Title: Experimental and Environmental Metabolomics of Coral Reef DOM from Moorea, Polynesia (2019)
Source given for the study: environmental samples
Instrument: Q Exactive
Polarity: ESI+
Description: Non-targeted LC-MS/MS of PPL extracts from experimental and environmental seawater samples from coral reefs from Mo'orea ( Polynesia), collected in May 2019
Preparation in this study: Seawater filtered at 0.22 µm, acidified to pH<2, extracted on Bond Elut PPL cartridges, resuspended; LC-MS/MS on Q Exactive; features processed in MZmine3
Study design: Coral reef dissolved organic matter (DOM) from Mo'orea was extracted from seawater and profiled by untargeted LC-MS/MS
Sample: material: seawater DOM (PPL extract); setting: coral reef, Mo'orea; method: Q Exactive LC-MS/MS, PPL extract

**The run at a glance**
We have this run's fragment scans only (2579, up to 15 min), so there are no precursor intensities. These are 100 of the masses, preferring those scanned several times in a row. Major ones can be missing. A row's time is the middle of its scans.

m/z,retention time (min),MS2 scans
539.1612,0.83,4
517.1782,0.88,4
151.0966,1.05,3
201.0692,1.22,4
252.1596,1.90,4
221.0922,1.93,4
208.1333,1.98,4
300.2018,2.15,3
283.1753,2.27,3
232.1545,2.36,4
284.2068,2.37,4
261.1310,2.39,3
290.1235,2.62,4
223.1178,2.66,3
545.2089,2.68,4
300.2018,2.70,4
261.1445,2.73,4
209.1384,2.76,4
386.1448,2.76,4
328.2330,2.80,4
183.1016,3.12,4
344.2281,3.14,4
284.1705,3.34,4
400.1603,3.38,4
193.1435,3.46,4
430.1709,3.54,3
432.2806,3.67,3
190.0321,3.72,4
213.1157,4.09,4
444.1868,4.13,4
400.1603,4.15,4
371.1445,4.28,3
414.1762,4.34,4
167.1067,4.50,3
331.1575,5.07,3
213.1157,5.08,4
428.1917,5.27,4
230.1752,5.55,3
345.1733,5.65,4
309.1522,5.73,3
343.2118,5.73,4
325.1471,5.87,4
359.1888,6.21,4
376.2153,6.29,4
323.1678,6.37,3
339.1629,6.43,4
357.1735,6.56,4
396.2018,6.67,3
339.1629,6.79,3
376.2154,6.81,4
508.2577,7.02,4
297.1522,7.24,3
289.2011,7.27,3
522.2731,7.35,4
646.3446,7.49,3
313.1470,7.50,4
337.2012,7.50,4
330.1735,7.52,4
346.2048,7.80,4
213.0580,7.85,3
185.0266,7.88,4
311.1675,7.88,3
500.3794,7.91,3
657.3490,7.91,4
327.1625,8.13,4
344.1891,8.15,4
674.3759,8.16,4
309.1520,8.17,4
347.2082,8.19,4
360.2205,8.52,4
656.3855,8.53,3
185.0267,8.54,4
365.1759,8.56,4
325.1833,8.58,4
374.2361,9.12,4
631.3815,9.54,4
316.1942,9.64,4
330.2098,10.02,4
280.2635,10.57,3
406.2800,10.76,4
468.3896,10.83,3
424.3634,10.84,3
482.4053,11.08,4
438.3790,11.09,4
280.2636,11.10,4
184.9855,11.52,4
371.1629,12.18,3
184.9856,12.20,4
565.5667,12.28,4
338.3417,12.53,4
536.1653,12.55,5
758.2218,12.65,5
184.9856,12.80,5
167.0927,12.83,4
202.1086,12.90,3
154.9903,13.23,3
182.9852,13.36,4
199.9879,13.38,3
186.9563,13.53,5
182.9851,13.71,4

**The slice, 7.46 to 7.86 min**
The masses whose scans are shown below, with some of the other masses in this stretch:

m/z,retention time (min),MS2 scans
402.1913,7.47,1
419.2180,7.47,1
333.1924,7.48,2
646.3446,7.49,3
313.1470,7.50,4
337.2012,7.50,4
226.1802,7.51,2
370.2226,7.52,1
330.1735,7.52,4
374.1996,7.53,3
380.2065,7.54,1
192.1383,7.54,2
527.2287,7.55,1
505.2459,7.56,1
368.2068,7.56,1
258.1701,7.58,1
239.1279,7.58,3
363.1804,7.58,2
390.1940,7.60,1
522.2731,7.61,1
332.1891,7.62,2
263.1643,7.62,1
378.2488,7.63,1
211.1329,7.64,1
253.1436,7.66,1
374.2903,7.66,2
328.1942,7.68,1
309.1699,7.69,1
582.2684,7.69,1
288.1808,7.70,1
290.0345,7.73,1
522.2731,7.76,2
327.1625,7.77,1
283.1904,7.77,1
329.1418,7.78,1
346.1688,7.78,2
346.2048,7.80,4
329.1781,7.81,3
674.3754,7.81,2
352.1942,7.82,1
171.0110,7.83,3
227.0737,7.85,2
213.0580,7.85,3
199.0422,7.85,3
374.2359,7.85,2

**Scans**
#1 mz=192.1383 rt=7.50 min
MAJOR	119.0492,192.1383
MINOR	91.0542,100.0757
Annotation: DEET, CCN(CC)C(=O)c1cccc(C)c1; C12H17NO, [M+H]+. No standard was run. Class: Benzene and substituted derivatives.
Candidates for C12H17NO [M+H]+, with the chance of each: DEET, CCN(CC)C(=O)c1cccc(C)c1: 0.94; something else: 0.06
Assigned peaks: 192.1383 C12H18NO+ (precursor); 119.0492 C8H7O+ (*C(=O)c1cccc(C)c1); 100.0757 C5H10NO+ (*C(=O)N(CC)CC)

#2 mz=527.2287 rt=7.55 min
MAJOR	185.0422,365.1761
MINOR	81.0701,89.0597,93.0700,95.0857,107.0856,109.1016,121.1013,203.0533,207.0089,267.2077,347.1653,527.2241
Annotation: Likely formula C24H40O9S ([M+Na]+, ion C24H40NaO9S+). This ion alone may not settle the call.
Assigned peaks: 527.2241 C24H40NaO9S+ (precursor); 365.1761 C18H30NaO4S+; 347.1653 C18H28NaO3S+; 207.0089 C8H8NaO3S+

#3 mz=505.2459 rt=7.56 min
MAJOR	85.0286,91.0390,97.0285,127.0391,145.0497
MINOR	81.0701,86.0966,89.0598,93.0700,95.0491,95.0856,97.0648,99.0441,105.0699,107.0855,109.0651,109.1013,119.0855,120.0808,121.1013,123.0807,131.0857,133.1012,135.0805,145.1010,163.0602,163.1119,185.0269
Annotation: Appears at about the same time as scan 2, and together they fit one molecule, C24H40O9S, as [M+Na]+ there and [M+H]+ here. Going by this scan only: Ranked ion formulas (unconfirmed): C25H34FN4O6+ 0.85. If right, neutral C25H33FN4O6, [M+H]+. If C25H34FN4O6+: peaks explained: 163.1119 C11H15O+, 163.0602 C6H11O5+, 145.1010 C11H13+, 145.0497 C6H9O4+, 135.0805 C9H11O+, 133.1012 C10H13+, 131.0857 C10H11+, 127.0391 C6H7O3+, 123.0807 C8H11O+, 121.1013 C9H13+, 120.0808 C8H10N+, 119.0855 C9H11+, 109.1013 C8H13+, 107.0855 C8H11+, 105.0699 C8H9+, 99.0441 C5H7O2+, 97.0648 C6H9O+, 97.0285 C5H5O2+, 95.0856 C7H11+, 95.0491 C6H7O+, 93.0700 C7H9+, 91.0390 C3H7O3+, 86.0966 C5H12N+, 85.0286 C4H5O2+, 81.0701 C6H9+. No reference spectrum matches.

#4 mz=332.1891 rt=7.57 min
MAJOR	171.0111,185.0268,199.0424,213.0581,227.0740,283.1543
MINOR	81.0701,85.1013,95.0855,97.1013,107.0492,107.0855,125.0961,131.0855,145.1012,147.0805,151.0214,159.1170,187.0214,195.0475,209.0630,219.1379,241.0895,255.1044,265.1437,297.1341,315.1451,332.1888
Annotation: Ion formula probably C16H30NO4S+. This ion alone may not settle the call. Much of the strong signal is not assigned to this ion.

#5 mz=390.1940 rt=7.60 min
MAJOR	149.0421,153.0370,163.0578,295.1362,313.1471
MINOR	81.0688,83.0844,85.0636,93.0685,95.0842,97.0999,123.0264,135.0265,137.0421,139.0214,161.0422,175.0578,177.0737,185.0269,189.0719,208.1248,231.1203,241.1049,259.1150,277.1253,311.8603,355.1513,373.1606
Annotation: Ranked ion formulas (unconfirmed): C18H32NO6S+ 0.47. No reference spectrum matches.

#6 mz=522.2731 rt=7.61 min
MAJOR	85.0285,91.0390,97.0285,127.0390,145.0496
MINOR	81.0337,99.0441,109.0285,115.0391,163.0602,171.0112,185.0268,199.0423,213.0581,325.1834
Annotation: Elutes with scan 2, and together they fit one molecule, C24H40O9S, as [M+Na]+ there and [M+NH4]+ here. The ion is then C24H44NO9S+.
Assigned peaks: 185.0268 C8H9O3S+; 163.0602 C6H11O5+; 145.0496 C6H9O4+; 127.0390 C6H7O3+; 115.0391 C5H7O3+; 99.0441 C5H7O2+; 97.0285 C5H5O2+; 91.0390 C3H7O3+; 85.0285 C4H5O2+

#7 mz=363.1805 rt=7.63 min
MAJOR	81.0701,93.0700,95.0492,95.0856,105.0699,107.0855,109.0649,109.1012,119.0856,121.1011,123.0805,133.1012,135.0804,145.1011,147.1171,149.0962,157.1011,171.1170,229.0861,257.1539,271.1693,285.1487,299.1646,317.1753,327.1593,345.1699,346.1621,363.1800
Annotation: Likely formula C20H26O6 ([M+H]+, ion C20H27O6+).
Assigned peaks: 363.1800 C20H27O6+ (precursor); 345.1699 C20H25O5+ loss of H2O; 327.1593 C20H23O4+ loss of 2 H2O; 317.1753 C19H25O4+ loss of CH2O2; 299.1646 C19H23O3+ loss of CH2O2 + H2O; 285.1487 C18H21O3+ loss of C2H6O3; 271.1693 C18H23O2+ loss of C2H4O4; 257.1539 C17H21O2+; 229.0861 C14H13O3+; 171.1170 C13H15+; 157.1011 C12H13+; 149.0962 C10H13O+; 147.1171 C11H15+; 145.1011 C11H13+; 135.0804 C9H11O+; 133.1012 C10H13+; 123.0805 C8H11O+; 121.1011 C9H13+; 119.0856 C9H11+; 109.1012 C8H13+; 109.0649 C7H9O+; 107.0855 C8H11+; 105.0699 C8H9+; 95.0856 C7H11+; 95.0492 C6H7O+; 93.0700 C7H9+; 81.0701 C6H9+

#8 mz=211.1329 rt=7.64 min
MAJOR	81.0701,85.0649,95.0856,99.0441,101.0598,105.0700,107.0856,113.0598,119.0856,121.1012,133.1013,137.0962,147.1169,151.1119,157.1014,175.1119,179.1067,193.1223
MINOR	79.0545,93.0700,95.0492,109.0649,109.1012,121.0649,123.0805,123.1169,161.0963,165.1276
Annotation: Ion formula C12H19O3+; adduct and structure open.
Assigned peaks: 193.1223 C12H17O2+ loss of H2O; 179.1067 C11H15O2+ loss of CH4O; 175.1119 C12H15O+ loss of 2 H2O; 165.1276 C11H17O+ loss of CH2O2; 161.0963 C11H13O+; 157.1014 C12H13+ loss of 3 H2O; 151.1119 C10H15O+ loss of C2H4O2; 147.1169 C11H15+ loss of CH2O2 + H2O; 137.0962 C9H13O+ loss of C3H6O2; 133.1013 C10H13+ loss of C2H6O3; 123.1169 C9H15+ loss of C3H4O3; 123.0805 C8H11O+ loss of C4H8O2; 121.1012 C9H13+ loss of C3H6O3; 121.0649 C8H9O+ loss of C4H10O2; 119.0856 C9H11+ loss of C3H8O3; 113.0598 C6H9O2+ loss of C6H10O; 109.1012 C8H13+; 109.0649 C7H9O+; 107.0856 C8H11+; 105.0700 C8H9+; 101.0598 C5H9O2+; 99.0441 C5H7O2+; 95.0856 C7H11+; 95.0492 C6H7O+; 93.0700 C7H9+; 85.0649 C5H9O+; 81.0701 C6H9+; 79.0545 C6H7+

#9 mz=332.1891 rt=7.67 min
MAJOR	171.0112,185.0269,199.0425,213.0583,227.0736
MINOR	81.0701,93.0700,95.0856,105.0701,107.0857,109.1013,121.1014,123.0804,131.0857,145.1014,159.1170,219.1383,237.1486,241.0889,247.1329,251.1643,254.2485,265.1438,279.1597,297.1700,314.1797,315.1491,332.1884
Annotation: Ion formula probably C16H30NO4S+. This ion alone may not settle the call. Much of the strong signal is not assigned to this ion.

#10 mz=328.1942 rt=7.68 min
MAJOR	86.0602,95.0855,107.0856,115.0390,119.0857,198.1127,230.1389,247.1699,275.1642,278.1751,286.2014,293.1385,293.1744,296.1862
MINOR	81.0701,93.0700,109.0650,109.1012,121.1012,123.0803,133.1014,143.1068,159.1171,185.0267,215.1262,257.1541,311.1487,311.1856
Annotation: Ion formula probably C17H30NO3S+. This ion alone may not settle the call.
Assigned peaks: 278.1751 C16H24NO3+; 247.1699 C16H23O2+; 198.1127 C10H16NO3+; 185.0267 C8H9O3S+; 159.1171 C12H15+; 143.1068 C8H15O2+; 133.1014 C10H13+; 123.0803 C8H11O+; 121.1012 C9H13+; 119.0857 C9H11+; 115.0390 C5H7O3+; 109.1012 C8H13+; 109.0650 C7H9O+; 107.0856 C8H11+; 95.0855 C7H11+; 93.0700 C7H9+; 86.0602 C4H8NO+; 81.0701 C6H9+

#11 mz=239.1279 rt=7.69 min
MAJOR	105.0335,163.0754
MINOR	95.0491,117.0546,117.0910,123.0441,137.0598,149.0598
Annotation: Ion formula C13H19O4+; adduct and structure open. Class: Benzene and substituted derivatives.
Assigned peaks: 163.0754 C10H11O2+ loss of C3H8O2; 149.0598 C9H9O2+ loss of C4H10O2; 117.0546 C5H9O3+; 105.0335 C7H5O+

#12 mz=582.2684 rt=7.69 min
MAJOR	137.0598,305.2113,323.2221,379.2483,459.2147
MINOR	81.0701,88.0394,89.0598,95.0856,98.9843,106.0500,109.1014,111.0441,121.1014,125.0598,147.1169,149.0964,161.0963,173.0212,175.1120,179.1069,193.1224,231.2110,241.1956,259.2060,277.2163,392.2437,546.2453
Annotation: Ranked ion formulas (unconfirmed): C25H45NO12P+ 0.68. If right, neutral C25H44NO12P, [M+H]+. If C25H45NO12P+: peaks explained: 546.2453 C25H41NO10P+, 459.2147 C22H36O8P+, 392.2437 C22H34NO5+, 379.2483 C22H35O5+, 323.2221 C19H31O4+, 305.2113 C19H29O3+, 277.2163 C18H29O2+, 259.2060 C18H27O+, 241.1956 C18H25+, 231.2110 C17H27+, 193.1224 C12H17O2+, 179.1069 C11H15O2+, 175.1120 C12H15O+, 173.0212 C3H10O6P+, 161.0963 C11H13O+, 149.0964 C10H13O+, 147.1169 C11H15+, 137.0598 C8H9O2+, 125.0598 C7H9O2+, 121.1014 C9H13+, 111.0441 C6H7O2+, 109.1014 C8H13+, 106.0500 C3H8NO3+, 98.9843 H4O4P+, 95.0856 C7H11+, 89.0598 C4H9O2+, 88.0394 C3H6NO2+, 81.0701 C6H9+. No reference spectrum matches.

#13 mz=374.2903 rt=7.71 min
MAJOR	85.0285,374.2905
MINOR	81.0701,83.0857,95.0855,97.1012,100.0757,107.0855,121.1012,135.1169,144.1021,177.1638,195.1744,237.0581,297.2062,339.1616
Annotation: Lipid: CAR 13:0;O (C20H39NO5, [M+H]+). Only the carbons, unsaturation and extra oxygens of the chain are known.
Assigned peaks: 374.2905 C20H40NO5+ (precursor); 297.2062 C17H29O4+; 195.1744 C13H23O+; 177.1638 C13H21+; 97.1012 C7H13+; 95.0855 C7H11+; 85.0285 C4H5O2+; 81.0701 C6H9+

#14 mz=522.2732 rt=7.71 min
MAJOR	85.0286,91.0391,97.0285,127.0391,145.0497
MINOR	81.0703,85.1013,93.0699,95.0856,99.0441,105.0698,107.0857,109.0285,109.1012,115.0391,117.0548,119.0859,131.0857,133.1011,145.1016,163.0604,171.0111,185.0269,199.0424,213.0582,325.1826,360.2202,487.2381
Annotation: Likely formula C24H40O9S ([M+NH4]+, ion C24H44NO9S+).
Assigned peaks: 325.1826 C18H29O3S+; 213.0582 C10H13O3S+; 199.0424 C9H11O3S+; 185.0269 C8H9O3S+; 171.0111 C7H7O3S+; 163.0604 C6H11O5+; 145.0497 C6H9O4+; 127.0391 C6H7O3+; 115.0391 C5H7O3+; 99.0441 C5H7O2+; 97.0285 C5H5O2+; 91.0391 C3H7O3+; 85.0286 C4H5O2+

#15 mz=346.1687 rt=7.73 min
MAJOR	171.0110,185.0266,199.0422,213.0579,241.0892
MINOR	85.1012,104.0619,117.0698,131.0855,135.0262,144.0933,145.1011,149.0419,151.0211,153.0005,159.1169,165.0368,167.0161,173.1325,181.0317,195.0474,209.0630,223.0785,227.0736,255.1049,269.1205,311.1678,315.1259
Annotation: Likely formula C16H24O5S ([M+NH4]+, ion C16H28NO5S+).
Assigned peaks: 315.1259 C15H23O5S+ loss of CH5N; 269.1205 C14H21O3S+ loss of C2H7NO2; 255.1049 C13H19O3S+ loss of C3H9NO2; 241.0892 C12H17O3S+; 227.0736 C11H15O3S+; 213.0579 C10H13O3S+; 199.0422 C9H11O3S+; 185.0266 C8H9O3S+; 173.1325 C13H17+; 171.0110 C7H7O3S+; 167.0161 C8H7O2S+; 165.0368 C9H9OS+; 159.1169 C12H15+; 153.0005 C7H5O2S+; 151.0211 C8H7OS+; 149.0419 C9H9S+; 145.1011 C11H13+; 131.0855 C10H11+; 117.0698 C9H9+; 85.1012 C6H13+

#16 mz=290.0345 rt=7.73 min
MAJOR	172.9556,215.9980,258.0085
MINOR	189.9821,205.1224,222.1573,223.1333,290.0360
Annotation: Likely formula C12H13Cl2NO3 ([M+H]+, ion C12H14Cl2NO3+). Class: Benzene and substituted derivatives.
Candidates for C12H13Cl2NO3 [M+H]+, with the chance of each: methyl 3-[(2,4-dichlorobenzoyl)amino]butanoate, COC(=O)CC(C)NC(=O)c1ccc(Cl)cc1Cl: 0.11; methyl 3-[(2,6-dichlorobenzoyl)amino]butanoate, COC(=O)CC(C)NC(=O)c1c(Cl)cccc1Cl: 0.09; something else: 0.80
Assigned peaks: 290.0360 C12H14Cl2NO3+ (precursor); 258.0085 C11H10Cl2NO2+ loss of CH4O; 215.9980 C9H8Cl2NO+ loss of C3H6O2; 189.9821 C7H6Cl2NO+; 172.9556 C7H3Cl2O+

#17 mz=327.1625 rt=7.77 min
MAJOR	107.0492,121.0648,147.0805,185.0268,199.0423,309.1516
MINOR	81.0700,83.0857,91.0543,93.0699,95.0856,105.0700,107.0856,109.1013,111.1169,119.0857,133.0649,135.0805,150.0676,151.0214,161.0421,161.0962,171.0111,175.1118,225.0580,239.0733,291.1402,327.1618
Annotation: Ion formula probably C17H27O4S+.
Assigned peaks: 327.1618 C17H27O4S+ (precursor); 309.1516 C17H25O3S+ loss of H2O; 239.0733 C12H15O3S+ loss of C5H12O; 225.0580 C11H13O3S+; 199.0423 C9H11O3S+; 185.0268 C8H9O3S+; 175.1118 C12H15O+; 171.0111 C7H7O3S+; 161.0962 C11H13O+; 161.0421 C10H9S+; 151.0214 C8H7OS+; 150.0676 C9H10O2+•; 147.0805 C10H11O+; 135.0805 C9H11O+; 133.0649 C9H9O+; 121.0648 C8H9O+; 119.0857 C9H11+; 111.1169 C8H15+; 109.1013 C8H13+; 107.0856 C8H11+; 107.0492 C7H7O+; 105.0700 C8H9+; 95.0856 C7H11+; 93.0699 C7H9+; 91.0543 C7H7+; 83.0857 C6H11+; 81.0700 C6H9+

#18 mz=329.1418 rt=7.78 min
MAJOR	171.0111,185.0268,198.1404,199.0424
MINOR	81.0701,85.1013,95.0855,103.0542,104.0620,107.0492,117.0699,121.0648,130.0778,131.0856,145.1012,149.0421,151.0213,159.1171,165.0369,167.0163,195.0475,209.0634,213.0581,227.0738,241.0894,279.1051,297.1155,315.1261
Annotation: Comes out with scan 15, and the two masses fit one molecule, C16H24O5S, as [M+NH4]+ there and [M+H]+ here. Tentative: 10phiC10SPC (C16H24O5S, [M+H]+), O=C(O)CCCCCCCCCc1ccc(S(=O)(=O)O)cc1, or a close isomer.
Assigned peaks: 227.0738 C11H15O3S+; 213.0581 C10H13O3S+; 209.0634 C11H13O2S+; 199.0424 C9H11O3S+; 195.0475 C10H11O2S+; 185.0268 C8H9O3S+; 171.0111 C7H7O3S+; 167.0163 C8H7O2S+; 165.0369 C9H9OS+; 159.1171 C12H15+; 151.0213 C8H7OS+; 149.0421 C9H9S+; 145.1012 C11H13+; 131.0856 C10H11+; 121.0648 C8H9O+; 117.0699 C9H9+; 107.0492 C7H7O+; 103.0542 C8H7+; 95.0855 C7H11+; 85.1013 C6H13+; 81.0701 C6H9+

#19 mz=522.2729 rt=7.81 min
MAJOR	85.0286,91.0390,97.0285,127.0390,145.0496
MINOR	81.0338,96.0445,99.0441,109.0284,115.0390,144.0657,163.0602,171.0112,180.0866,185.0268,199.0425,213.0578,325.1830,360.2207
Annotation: Likely formula C24H40O9S ([M+NH4]+, ion C24H44NO9S+).
Assigned peaks: 360.2207 C18H34NO4S+; 199.0425 C9H11O3S+; 185.0268 C8H9O3S+; 180.0866 C6H14NO5+; 163.0602 C6H11O5+; 145.0496 C6H9O4+; 127.0390 C6H7O3+; 99.0441 C5H7O2+; 97.0285 C5H5O2+; 91.0390 C3H7O3+; 85.0286 C4H5O2+

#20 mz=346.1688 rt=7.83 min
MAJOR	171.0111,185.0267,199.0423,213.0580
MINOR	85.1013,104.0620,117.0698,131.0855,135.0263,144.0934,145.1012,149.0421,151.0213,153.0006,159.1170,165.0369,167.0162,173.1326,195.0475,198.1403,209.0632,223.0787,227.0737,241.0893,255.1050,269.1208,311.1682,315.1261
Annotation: Comes out with scan 18, and together they fit one molecule, C16H24O5S, as [M+H]+ there and [M+NH4]+ here. That would make the ion C16H28NO5S+.
Assigned peaks: 269.1208 C14H21O3S+ loss of C2H7NO2; 255.1050 C13H19O3S+ loss of C3H9NO2; 241.0893 C12H17O3S+; 227.0737 C11H15O3S+; 213.0580 C10H13O3S+; 199.0423 C9H11O3S+; 185.0267 C8H9O3S+; 171.0111 C7H7O3S+; 167.0162 C8H7O2S+; 159.1170 C12H15+; 151.0213 C8H7OS+; 145.1012 C11H13+; 131.0855 C10H11+; 117.0698 C9H9+; 85.1013 C6H13+

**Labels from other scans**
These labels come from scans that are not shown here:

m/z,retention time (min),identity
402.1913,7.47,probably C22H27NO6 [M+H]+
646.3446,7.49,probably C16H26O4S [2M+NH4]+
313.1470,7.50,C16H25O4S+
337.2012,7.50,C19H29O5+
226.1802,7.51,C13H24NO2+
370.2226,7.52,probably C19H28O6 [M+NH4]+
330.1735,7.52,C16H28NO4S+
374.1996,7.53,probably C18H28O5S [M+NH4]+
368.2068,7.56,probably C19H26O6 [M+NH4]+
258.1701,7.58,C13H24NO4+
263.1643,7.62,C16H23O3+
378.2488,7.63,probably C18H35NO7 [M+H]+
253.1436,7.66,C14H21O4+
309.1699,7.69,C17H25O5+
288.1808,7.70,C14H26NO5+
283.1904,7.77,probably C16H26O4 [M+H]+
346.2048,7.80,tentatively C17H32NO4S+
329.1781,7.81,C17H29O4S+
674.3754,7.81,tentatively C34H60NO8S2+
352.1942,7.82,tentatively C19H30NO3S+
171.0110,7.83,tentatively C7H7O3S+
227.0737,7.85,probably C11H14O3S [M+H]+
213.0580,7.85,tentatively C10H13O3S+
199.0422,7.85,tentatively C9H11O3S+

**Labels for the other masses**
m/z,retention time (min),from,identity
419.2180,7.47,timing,probably [M+NH4]+ of the molecule that gives 402.1913 (C22H27NO6)
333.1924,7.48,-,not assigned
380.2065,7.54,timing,probably [M+NH4]+ of the molecule that gives 363.1804 (C20H26O6)
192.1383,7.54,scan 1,"DEET, C12H17NO [M+H]+"
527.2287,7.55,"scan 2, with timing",probably [M+Na]+ of the molecule that gives 522.2731 (C24H40O9S)
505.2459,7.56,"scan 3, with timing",probably [M+H]+ of the molecule that gives 522.2731 (C24H40O9S)
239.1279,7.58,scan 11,C13H19O4+
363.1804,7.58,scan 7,probably C20H26O6 [M+H]+
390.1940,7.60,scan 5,not assigned
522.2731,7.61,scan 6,probably C24H40O9S [M+NH4]+
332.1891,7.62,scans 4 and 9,tentatively C16H30NO4S+ (the spectrum may be mixed)
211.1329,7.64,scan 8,C12H19O3+
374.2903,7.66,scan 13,"CAR 13:0;O, C20H39NO5 [M+H]+"
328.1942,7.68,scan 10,tentatively C17H30NO3S+
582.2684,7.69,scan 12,not assigned
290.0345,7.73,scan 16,probably C12H13Cl2NO3 [M+H]+
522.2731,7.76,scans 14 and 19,probably C24H40O9S [M+NH4]+
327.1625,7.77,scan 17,tentatively C17H27O4S+
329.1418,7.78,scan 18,"tentatively 10phiC10SPC or an isomer, C16H24O5S [M+H]+"
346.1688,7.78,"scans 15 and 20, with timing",probably [M+NH4]+ of the molecule that gives 329.1418 (tentatively 10phiC10SPC or an isomer)
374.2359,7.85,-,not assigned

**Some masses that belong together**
- At 7.47 min, 2 masses probably come from one molecule, C22H27NO6: 402.1913 [M+H]+ and 419.2180 [M+NH4]+.
- At 7.58 min, 2 masses probably come from one molecule, C20H26O6: 363.1804 [M+H]+ and 380.2065 [M+NH4]+.
- At 7.61 min, 3 masses probably come from one molecule, C24H40O9S: 522.2731 [M+NH4]+, 505.2459 [M+H]+ and 527.2287 [M+Na]+.
- At 7.78 min, 2 masses probably come from one molecule, tentatively 10phiC10SPC or an isomer (C16H24O5S): 329.1418 [M+H]+ and 346.1688 [M+NH4]+.